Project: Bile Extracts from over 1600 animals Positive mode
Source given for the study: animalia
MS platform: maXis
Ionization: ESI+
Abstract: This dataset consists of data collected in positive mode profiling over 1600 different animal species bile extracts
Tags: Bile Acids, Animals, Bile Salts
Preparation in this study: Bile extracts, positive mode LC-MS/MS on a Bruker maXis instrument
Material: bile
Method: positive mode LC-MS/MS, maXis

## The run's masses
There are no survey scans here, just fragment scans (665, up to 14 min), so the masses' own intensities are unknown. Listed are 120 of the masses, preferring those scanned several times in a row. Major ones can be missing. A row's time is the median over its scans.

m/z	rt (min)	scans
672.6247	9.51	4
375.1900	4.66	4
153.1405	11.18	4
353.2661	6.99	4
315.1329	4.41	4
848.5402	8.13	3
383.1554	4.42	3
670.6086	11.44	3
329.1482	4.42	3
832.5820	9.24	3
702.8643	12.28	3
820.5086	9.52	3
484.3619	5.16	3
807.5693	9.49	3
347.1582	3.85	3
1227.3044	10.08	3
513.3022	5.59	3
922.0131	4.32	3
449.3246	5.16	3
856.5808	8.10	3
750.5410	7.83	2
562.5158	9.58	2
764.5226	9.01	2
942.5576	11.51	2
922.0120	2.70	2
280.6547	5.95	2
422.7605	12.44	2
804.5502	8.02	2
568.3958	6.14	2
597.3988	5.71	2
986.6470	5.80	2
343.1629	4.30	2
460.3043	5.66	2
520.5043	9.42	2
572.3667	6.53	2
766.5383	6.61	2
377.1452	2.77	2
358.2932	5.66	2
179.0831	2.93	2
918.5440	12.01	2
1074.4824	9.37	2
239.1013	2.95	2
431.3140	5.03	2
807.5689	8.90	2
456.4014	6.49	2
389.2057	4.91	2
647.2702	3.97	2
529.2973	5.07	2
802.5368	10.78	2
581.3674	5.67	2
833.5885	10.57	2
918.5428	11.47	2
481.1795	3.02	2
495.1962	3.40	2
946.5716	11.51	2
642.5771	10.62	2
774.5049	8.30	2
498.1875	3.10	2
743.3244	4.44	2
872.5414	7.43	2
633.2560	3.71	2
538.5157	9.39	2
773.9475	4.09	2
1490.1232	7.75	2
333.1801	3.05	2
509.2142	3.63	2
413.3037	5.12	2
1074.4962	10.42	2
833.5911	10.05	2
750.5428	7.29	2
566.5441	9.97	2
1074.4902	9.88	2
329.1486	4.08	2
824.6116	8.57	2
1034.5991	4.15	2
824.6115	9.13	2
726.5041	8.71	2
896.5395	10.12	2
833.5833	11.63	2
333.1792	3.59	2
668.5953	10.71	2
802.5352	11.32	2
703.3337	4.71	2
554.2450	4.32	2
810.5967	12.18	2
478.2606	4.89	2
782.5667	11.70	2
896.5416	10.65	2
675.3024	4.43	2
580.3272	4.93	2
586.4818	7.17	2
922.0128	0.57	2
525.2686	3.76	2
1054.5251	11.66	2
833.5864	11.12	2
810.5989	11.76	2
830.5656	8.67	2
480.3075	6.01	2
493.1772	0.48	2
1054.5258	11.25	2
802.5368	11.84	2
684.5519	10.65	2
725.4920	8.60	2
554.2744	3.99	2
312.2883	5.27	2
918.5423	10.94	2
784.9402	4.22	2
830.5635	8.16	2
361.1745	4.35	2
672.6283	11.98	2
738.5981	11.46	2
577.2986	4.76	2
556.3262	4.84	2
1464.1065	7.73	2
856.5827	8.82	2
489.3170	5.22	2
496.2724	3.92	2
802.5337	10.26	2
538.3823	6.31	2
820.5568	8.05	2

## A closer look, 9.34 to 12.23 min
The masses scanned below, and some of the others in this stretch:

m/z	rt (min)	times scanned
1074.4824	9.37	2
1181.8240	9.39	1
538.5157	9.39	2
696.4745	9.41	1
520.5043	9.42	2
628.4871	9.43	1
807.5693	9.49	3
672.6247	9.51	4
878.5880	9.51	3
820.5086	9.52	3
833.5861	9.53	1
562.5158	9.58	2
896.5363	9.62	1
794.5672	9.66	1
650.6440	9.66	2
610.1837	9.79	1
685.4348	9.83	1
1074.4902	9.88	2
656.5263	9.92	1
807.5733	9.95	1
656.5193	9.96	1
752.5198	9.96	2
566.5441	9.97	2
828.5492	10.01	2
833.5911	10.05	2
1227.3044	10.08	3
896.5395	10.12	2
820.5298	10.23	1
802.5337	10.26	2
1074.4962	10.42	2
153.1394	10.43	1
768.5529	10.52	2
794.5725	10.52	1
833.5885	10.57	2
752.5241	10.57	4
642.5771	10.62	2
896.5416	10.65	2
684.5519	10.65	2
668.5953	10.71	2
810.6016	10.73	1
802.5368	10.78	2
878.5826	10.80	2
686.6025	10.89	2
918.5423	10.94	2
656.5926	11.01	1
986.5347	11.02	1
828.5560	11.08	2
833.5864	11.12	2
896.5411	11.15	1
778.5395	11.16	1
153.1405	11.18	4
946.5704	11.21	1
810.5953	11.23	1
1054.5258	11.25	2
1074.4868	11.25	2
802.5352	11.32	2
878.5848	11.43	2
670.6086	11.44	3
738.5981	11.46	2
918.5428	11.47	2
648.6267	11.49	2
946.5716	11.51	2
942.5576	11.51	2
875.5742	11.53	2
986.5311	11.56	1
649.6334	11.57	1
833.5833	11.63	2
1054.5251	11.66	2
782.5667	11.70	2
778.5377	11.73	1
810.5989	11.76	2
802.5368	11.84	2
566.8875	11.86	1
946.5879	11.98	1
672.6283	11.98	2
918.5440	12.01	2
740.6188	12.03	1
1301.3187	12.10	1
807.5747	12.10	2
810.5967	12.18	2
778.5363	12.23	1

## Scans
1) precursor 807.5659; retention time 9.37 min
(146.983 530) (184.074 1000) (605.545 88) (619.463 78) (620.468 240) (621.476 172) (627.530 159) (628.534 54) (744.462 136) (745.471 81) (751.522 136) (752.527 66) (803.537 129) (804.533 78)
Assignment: Tentatively the lipid PC 38:6 (C46H80NO8P, [M+H]+). The selected precursor is its M+1 isotope peak. Confidence 0.61.

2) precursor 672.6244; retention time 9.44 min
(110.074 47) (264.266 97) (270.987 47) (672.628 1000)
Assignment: Tentatively the lipid Cer 42:1;O2 (C42H83NO3, [M+Na]+). Another ion of the same compound would help confirm this. Confidence 0.67.
Peaks:
m/z 264.266 C16H35NNa+
m/z 672.628 C42H83NNaO3+ precursor

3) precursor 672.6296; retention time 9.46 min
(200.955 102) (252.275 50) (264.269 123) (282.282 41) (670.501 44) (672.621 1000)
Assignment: Tentative composition C42H83NNaO3+. Another ion of the same compound would help confirm this.

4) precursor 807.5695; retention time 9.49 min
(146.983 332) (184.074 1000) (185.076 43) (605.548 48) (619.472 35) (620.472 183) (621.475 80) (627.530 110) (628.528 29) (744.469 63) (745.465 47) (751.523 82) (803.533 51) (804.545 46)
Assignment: Tentatively the lipid PC 38:6 (C46H80NO8P, [M+H]+). The selected precursor is its M+1 isotope peak. Confidence 0.65.

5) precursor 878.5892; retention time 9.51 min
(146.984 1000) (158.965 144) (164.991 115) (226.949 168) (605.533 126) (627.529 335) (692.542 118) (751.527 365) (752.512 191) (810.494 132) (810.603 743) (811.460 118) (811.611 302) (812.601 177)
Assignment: Tentative composition C47H86NNaO10P+. Another ion of the same compound would help confirm this. Confidence 0.60.
Peaks:
m/z 146.984 C4H4O4P+
m/z 605.533 C35H73O7+

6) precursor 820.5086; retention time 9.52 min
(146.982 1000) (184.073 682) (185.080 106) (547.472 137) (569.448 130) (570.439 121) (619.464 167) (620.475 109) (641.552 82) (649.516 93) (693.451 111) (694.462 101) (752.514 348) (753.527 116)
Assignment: Tentative composition C45H75NO10P+.

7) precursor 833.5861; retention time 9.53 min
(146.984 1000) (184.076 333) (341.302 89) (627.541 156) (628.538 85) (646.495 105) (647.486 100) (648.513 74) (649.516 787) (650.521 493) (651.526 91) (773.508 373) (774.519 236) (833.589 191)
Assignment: Probably PC 40:7, C48H82NO8P, as [M+H]+. The selected precursor is its M+1 isotope peak. Confidence 0.74.

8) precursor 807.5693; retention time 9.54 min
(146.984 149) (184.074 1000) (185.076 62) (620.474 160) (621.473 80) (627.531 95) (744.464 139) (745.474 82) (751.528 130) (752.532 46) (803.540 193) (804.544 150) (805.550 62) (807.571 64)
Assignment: Probably PC 38:6, C46H80NO8P, as [M+H]+. The selected precursor is its M+1 isotope peak. Confidence 0.78.

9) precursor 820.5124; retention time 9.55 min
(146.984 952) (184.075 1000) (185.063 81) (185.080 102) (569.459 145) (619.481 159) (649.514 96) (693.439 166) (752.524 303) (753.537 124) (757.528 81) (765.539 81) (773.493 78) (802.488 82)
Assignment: Tentatively the lipid PS 39:7 (C45H74NO10P, [M+H]+). Confidence 0.58.
Peaks:
m/z 146.984 C4H4O4P+
m/z 184.075 C12H10NO+
m/z 619.481 C38H68O4P+
m/z 649.514 C43H69O4+

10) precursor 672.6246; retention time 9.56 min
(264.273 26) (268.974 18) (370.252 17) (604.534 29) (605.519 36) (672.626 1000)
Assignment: Tentative composition C42H83NNaO3+. Another ion of the same compound would help confirm this.

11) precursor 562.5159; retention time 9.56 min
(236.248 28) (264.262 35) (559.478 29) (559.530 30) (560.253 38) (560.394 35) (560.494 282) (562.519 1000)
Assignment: Composition C36H68NO3+; not identified further. A better scan would help confirm this.

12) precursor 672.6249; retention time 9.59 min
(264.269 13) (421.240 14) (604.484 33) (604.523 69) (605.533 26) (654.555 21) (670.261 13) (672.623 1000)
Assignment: Composition C42H83NNaO3+; not identified further. Another ion of the same compound would help confirm this.

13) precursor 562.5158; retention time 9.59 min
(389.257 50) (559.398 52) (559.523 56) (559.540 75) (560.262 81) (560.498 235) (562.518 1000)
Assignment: Tentative composition C36H68NO3+. A better scan would help confirm this.

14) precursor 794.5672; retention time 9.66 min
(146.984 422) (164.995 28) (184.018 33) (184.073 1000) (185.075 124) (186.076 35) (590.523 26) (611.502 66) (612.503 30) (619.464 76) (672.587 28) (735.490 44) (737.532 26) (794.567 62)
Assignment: Tentative composition C45H81NO8P+. A better scan would help confirm this. Confidence 0.68.
Peaks:
m/z 146.984 C4H4O4P+
m/z 184.073 C5H15NO4P+
m/z 735.490 C42H72O8P+
m/z 794.567 C45H81NO8P+ precursor

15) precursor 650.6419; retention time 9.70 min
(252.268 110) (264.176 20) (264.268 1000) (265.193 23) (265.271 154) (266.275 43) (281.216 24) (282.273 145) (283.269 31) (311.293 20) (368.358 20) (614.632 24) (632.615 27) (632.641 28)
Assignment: Tentatively the lipid Cer 42:1;O2 (C42H83NO3, [M+H]+). A better scan would help confirm this. Confidence 0.70.
Peaks:
m/z 252.268 C17H34N+
m/z 264.268 C18H34N+

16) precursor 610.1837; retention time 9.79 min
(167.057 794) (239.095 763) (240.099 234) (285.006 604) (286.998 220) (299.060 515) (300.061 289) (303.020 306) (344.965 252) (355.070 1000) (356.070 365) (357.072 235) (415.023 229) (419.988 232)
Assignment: Likely siloxane background ion. Confidence 0.95.

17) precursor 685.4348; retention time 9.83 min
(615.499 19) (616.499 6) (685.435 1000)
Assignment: Composition C42H63NaO4P+; not identified further. Another ion of the same compound would help confirm this.

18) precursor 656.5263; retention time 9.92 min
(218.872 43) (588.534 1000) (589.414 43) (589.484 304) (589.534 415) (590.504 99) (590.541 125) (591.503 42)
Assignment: Likely inorganic or metal-containing ion. Confidence 0.80.

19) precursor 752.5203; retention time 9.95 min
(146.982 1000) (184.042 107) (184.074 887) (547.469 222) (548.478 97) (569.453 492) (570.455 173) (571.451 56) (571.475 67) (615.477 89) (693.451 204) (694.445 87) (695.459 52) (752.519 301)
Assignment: Tentative composition C42H75NO8P+. Confidence 0.50.
Peaks:
m/z 184.074 C5H15NO4P+
m/z 547.469 C35H63O4+
m/z 548.478 C31H67NO4P+
m/z 693.451 C39H66O8P+
m/z 694.445 C38H65NO8P+
m/z 752.519 C42H75NO8P+ precursor

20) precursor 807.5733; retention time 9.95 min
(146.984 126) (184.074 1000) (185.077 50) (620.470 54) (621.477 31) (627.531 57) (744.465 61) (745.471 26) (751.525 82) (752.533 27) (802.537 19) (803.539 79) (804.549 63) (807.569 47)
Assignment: Tentatively the lipid PC 38:6 (C46H80NO8P, [M+H]+). The selected precursor is its M+1 isotope peak. Confidence 0.68.

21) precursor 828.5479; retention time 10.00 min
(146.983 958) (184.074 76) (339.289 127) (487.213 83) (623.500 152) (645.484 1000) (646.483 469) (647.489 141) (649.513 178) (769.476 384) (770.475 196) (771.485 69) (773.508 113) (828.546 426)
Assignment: Composition C46H80NNaO8P+; not identified further. Confidence 0.98. Class: Glycerophospholipids.
Peaks:
m/z 146.983 C4H4O4P+
m/z 769.476 C43H71NaO8P+
m/z 770.475 C42H70NNaO8P+
m/z 828.546 C46H80NNaO8P+ precursor

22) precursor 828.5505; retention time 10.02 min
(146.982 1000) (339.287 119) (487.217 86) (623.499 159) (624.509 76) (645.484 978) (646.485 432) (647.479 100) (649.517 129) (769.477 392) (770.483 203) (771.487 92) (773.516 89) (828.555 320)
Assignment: Composition C46H80NNaO8P+; not identified further. Confidence 0.96. Class: Glycerophospholipids. A better scan would help confirm this.
Peaks:
m/z 146.982 C2H5NaO4P+
m/z 769.477 C43H71NaO8P+
m/z 770.483 C43H72NaO8P+•
m/z 828.555 C46H80NNaO8P+ precursor

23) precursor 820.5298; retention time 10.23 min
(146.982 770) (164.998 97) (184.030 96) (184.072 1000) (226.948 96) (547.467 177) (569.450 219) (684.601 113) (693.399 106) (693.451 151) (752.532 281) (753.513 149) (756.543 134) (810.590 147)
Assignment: Tentative composition C42H79NO12P+.

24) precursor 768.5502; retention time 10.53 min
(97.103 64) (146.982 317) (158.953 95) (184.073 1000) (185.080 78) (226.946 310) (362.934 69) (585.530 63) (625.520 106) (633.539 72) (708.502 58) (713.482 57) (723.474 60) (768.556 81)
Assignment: Tentative composition C43H79NO8P+.
Peaks:
m/z 184.073 C5H15NO4P+
m/z 185.080 C9H13O4+
m/z 625.520 C41H69O4+
m/z 633.539 C40H74O3P+
m/z 768.556 C43H79NO8P+ precursor

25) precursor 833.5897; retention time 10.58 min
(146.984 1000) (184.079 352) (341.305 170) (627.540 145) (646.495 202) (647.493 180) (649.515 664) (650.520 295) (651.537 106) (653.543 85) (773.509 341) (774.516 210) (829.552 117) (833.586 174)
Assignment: Tentative composition C48H83NO8P+. The selected precursor is its M+1 isotope peak. Confidence 0.51.

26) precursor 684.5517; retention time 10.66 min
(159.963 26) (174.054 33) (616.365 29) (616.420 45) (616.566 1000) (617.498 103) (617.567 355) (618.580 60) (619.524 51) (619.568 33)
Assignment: Likely inorganic or metal-containing ion. Confidence 0.80.

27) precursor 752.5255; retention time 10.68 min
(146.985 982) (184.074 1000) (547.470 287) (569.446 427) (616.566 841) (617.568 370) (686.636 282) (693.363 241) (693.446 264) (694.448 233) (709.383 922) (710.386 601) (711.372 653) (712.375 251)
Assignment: Tentative composition C42H75NO8P+. A better scan would help confirm this.

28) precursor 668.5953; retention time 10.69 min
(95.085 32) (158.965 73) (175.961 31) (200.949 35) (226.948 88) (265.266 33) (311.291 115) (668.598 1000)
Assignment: Likely inorganic or metal-containing ion. Confidence 0.80.

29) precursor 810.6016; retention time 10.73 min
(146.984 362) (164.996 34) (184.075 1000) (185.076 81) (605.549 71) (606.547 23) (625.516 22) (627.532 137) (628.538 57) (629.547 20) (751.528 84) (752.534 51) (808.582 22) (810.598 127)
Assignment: Composition C44H86NNaO8P+; not identified further. Confidence 0.95. Class: Glycerophospholipids.
Peaks:
m/z 146.984 C4H4O4P+
m/z 184.075 C12H10NO+
m/z 751.528 C41H77NaO8P+
m/z 810.598 C44H86NNaO8P+ precursor

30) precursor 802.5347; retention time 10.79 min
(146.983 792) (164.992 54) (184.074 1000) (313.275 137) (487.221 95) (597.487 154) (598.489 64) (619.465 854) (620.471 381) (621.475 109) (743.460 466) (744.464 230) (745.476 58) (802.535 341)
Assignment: Composition C44H78NNaO8P+; not identified further. Confidence 0.94. Class: Glycerophospholipids.
Peaks:
m/z 146.983 C2H5NaO4P+
m/z 164.992 C2H7NaO5P+
m/z 313.275 C19H37O3+
m/z 487.221 C25H37NaO6P+
m/z 743.460 C41H69NaO8P+
m/z 745.476 C41H71NaO8P+
m/z 802.535 C44H78NNaO8P+ precursor

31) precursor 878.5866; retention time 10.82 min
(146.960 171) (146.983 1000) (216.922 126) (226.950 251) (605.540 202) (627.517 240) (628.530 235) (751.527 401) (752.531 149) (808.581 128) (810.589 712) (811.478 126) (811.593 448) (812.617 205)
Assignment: Tentative composition C47H86NNaO10P+. Another ion of the same compound would help confirm this. Confidence 0.61.
Peaks:
m/z 146.983 C4H4O4P+

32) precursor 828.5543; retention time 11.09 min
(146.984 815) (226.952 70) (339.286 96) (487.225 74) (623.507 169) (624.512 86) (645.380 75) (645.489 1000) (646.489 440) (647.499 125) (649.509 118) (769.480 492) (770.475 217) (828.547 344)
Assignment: Composition C46H80NNaO8P+; not identified further. Confidence 0.98. Class: Glycerophospholipids.
Peaks:
m/z 146.984 C4H4O4P+
m/z 339.286 C19H40NaO3+
m/z 645.489 C43H65O4+
m/z 769.480 C43H71NaO8P+
m/z 770.475 C42H70NNaO8P+
m/z 828.547 C46H80NNaO8P+ precursor

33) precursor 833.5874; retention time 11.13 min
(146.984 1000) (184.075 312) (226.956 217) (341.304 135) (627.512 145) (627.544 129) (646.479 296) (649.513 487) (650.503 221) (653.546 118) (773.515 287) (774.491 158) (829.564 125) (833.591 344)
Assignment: Tentatively the lipid PC 38:4 (C46H84NO8P, [M+Na]+). The selected precursor is its M+1 isotope peak. Confidence 0.62.

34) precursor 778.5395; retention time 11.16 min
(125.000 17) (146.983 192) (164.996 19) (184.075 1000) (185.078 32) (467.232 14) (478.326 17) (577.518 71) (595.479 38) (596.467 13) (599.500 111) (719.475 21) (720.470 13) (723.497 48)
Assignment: Lipid PC 36:6 (C44H76NO8P, [M+H]+); chains and positions are not fixed. Confidence 0.95.
Peaks:
m/z 146.983 C4H4O4P+
m/z 184.075 C12H10NO+
m/z 577.518 C37H69O4+
m/z 599.500 C39H67O4+
m/z 723.497 C41H72O8P+

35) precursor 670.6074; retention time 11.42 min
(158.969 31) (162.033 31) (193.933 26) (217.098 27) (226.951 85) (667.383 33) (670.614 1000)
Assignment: Likely inorganic or metal-containing ion. A better scan would help confirm this. Confidence 0.78.

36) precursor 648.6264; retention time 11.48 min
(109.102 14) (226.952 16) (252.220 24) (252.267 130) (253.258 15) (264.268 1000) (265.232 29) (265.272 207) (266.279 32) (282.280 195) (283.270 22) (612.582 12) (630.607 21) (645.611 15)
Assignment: ceramide; Cer 18:1;O2/24:1; C42H81NO3; [M+H]+. Double-bond positions are not determined.
Peaks:
m/z 252.267 C17H34N+
m/z 264.268 C18H34N+
m/z 282.280 C18H36NO+

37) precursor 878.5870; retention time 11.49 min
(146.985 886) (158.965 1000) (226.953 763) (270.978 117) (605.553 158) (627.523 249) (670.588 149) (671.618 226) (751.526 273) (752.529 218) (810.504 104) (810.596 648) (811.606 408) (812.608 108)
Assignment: Tentative composition C47H86NNaO10P+. Another ion of the same compound would help confirm this. Confidence 0.58.
Peaks:
m/z 811.606 C46H86NO8P+•

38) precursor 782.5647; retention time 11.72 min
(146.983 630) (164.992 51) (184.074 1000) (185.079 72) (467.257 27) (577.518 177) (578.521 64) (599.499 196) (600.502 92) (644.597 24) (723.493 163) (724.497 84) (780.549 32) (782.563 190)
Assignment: Composition C42H82NNaO8P+; not identified further. Confidence 1.00. Class: Glycerophospholipids.
Peaks:
m/z 164.992 C2H7NaO5P+
m/z 723.493 C39H73NaO8P+
m/z 782.563 C42H82NNaO8P+ precursor

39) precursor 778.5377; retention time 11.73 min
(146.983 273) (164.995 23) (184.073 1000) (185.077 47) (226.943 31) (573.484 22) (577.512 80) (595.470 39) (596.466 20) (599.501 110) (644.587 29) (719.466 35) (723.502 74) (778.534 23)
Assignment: Lipid PC 36:6 (C44H76NO8P, [M+H]+); chains and positions are not fixed. Confidence 0.96.
Peaks:
m/z 146.983 C4H4O4P+
m/z 184.073 C5H15NO4P+
m/z 599.501 C39H67O4+
m/z 778.534 C44H77NO8P+ precursor

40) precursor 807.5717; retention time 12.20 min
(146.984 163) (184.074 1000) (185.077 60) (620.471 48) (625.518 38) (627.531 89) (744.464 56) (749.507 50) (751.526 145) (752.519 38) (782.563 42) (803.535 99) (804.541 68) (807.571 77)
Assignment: Probably PC 38:6, C46H80NO8P, as [M+H]+. The selected precursor is its M+1 isotope peak. Confidence 0.85.

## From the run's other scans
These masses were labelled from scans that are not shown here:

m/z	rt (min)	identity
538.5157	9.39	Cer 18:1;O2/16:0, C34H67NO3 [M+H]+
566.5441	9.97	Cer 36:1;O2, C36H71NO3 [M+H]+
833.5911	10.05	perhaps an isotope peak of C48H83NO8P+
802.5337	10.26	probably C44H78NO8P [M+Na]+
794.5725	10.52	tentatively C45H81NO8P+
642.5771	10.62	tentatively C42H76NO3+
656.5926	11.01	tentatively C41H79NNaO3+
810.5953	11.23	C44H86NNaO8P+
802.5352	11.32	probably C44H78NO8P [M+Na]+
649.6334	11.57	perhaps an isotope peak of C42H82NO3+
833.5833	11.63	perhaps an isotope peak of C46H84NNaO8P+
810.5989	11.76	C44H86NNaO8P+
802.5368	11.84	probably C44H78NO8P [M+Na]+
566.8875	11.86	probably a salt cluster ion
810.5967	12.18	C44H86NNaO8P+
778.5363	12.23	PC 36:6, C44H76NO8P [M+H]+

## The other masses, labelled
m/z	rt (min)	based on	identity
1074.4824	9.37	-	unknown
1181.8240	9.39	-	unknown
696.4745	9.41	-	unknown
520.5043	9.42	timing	probably [M+H-H2O]+ of the molecule that gives 538.5157 (Cer 18:1;O2/16:0)
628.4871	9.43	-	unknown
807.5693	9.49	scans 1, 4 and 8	perhaps an isotope peak of C46H81NO8P+
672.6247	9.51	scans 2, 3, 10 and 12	tentatively Cer 42:1;O2, C42H83NO3 [M+Na]+
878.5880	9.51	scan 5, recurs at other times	tentatively C47H86NNaO10P+ (perhaps background, or a peak's tail)
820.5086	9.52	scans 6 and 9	tentatively PS 39:7, C45H74NO10P [M+H]+
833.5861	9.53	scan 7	perhaps an isotope peak of C48H83NO8P+
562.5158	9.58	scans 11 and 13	probably C36H68NO3+
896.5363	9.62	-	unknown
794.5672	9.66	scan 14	tentatively C45H81NO8P+
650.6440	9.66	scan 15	tentatively Cer 42:1;O2, C42H83NO3 [M+H]+
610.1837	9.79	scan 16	probably a siloxane background ion
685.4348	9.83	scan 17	probably C42H63NaO4P+
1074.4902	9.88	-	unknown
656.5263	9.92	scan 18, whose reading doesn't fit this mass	unknown
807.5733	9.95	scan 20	perhaps an isotope peak of C46H81NO8P+
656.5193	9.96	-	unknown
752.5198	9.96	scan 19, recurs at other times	tentatively C42H75NO8P+ (perhaps background, or a peak's tail)
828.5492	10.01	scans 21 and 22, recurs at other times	C46H80NNaO8P+ (perhaps background, or a peak's tail)
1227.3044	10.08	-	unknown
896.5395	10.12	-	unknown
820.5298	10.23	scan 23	tentatively C42H79NO12P+
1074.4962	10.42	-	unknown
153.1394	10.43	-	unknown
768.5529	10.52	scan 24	tentatively C43H79NO8P+
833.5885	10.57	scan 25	perhaps an isotope peak of C48H83NO8P+
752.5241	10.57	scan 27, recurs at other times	tentatively C42H75NO8P+ (perhaps background, or a peak's tail)
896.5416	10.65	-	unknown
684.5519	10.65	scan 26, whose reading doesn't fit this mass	unknown
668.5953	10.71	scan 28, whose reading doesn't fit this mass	unknown
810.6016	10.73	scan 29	C44H86NNaO8P+
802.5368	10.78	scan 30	C44H78NNaO8P+
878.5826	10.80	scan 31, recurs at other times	tentatively C47H86NNaO10P+ (perhaps background, or a peak's tail)
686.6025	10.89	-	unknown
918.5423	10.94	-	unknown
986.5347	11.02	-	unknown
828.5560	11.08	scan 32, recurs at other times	C46H80NNaO8P+ (perhaps background, or a peak's tail)
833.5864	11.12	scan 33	perhaps an isotope peak of C46H84NNaO8P+
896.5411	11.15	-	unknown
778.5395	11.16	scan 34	PC 36:6, C44H76NO8P [M+H]+
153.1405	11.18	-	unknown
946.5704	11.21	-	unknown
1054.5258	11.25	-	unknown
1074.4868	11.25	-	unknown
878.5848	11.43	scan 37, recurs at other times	tentatively C47H86NNaO10P+ (perhaps background, or a peak's tail)
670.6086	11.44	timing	probably [M+Na]+ of the molecule that gives 648.6267 (Cer 18:1;O2/24:1)
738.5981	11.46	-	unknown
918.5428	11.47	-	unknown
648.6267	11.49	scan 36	Cer 18:1;O2/24:1, C42H81NO3 [M+H]+
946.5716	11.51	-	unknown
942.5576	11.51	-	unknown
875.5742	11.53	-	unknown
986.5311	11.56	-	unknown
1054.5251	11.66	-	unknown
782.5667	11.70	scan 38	C42H82NNaO8P+
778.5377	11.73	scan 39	PC 36:6, C44H76NO8P [M+H]+
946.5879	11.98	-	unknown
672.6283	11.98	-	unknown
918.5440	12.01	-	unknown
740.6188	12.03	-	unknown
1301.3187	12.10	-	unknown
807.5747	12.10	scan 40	perhaps an isotope peak of C46H81NO8P+

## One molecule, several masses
- At 9.39 min, 2 masses probably come from one molecule, Cer 18:1;O2/16:0 (C34H67NO3): 538.5157 [M+H]+ and 520.5043 [M+H-H2O]+.
- At 11.49 min, 2 masses probably come from one molecule, Cer 18:1;O2/24:1 (C42H81NO3): 648.6267 [M+H]+ and 670.6086 [M+Na]+.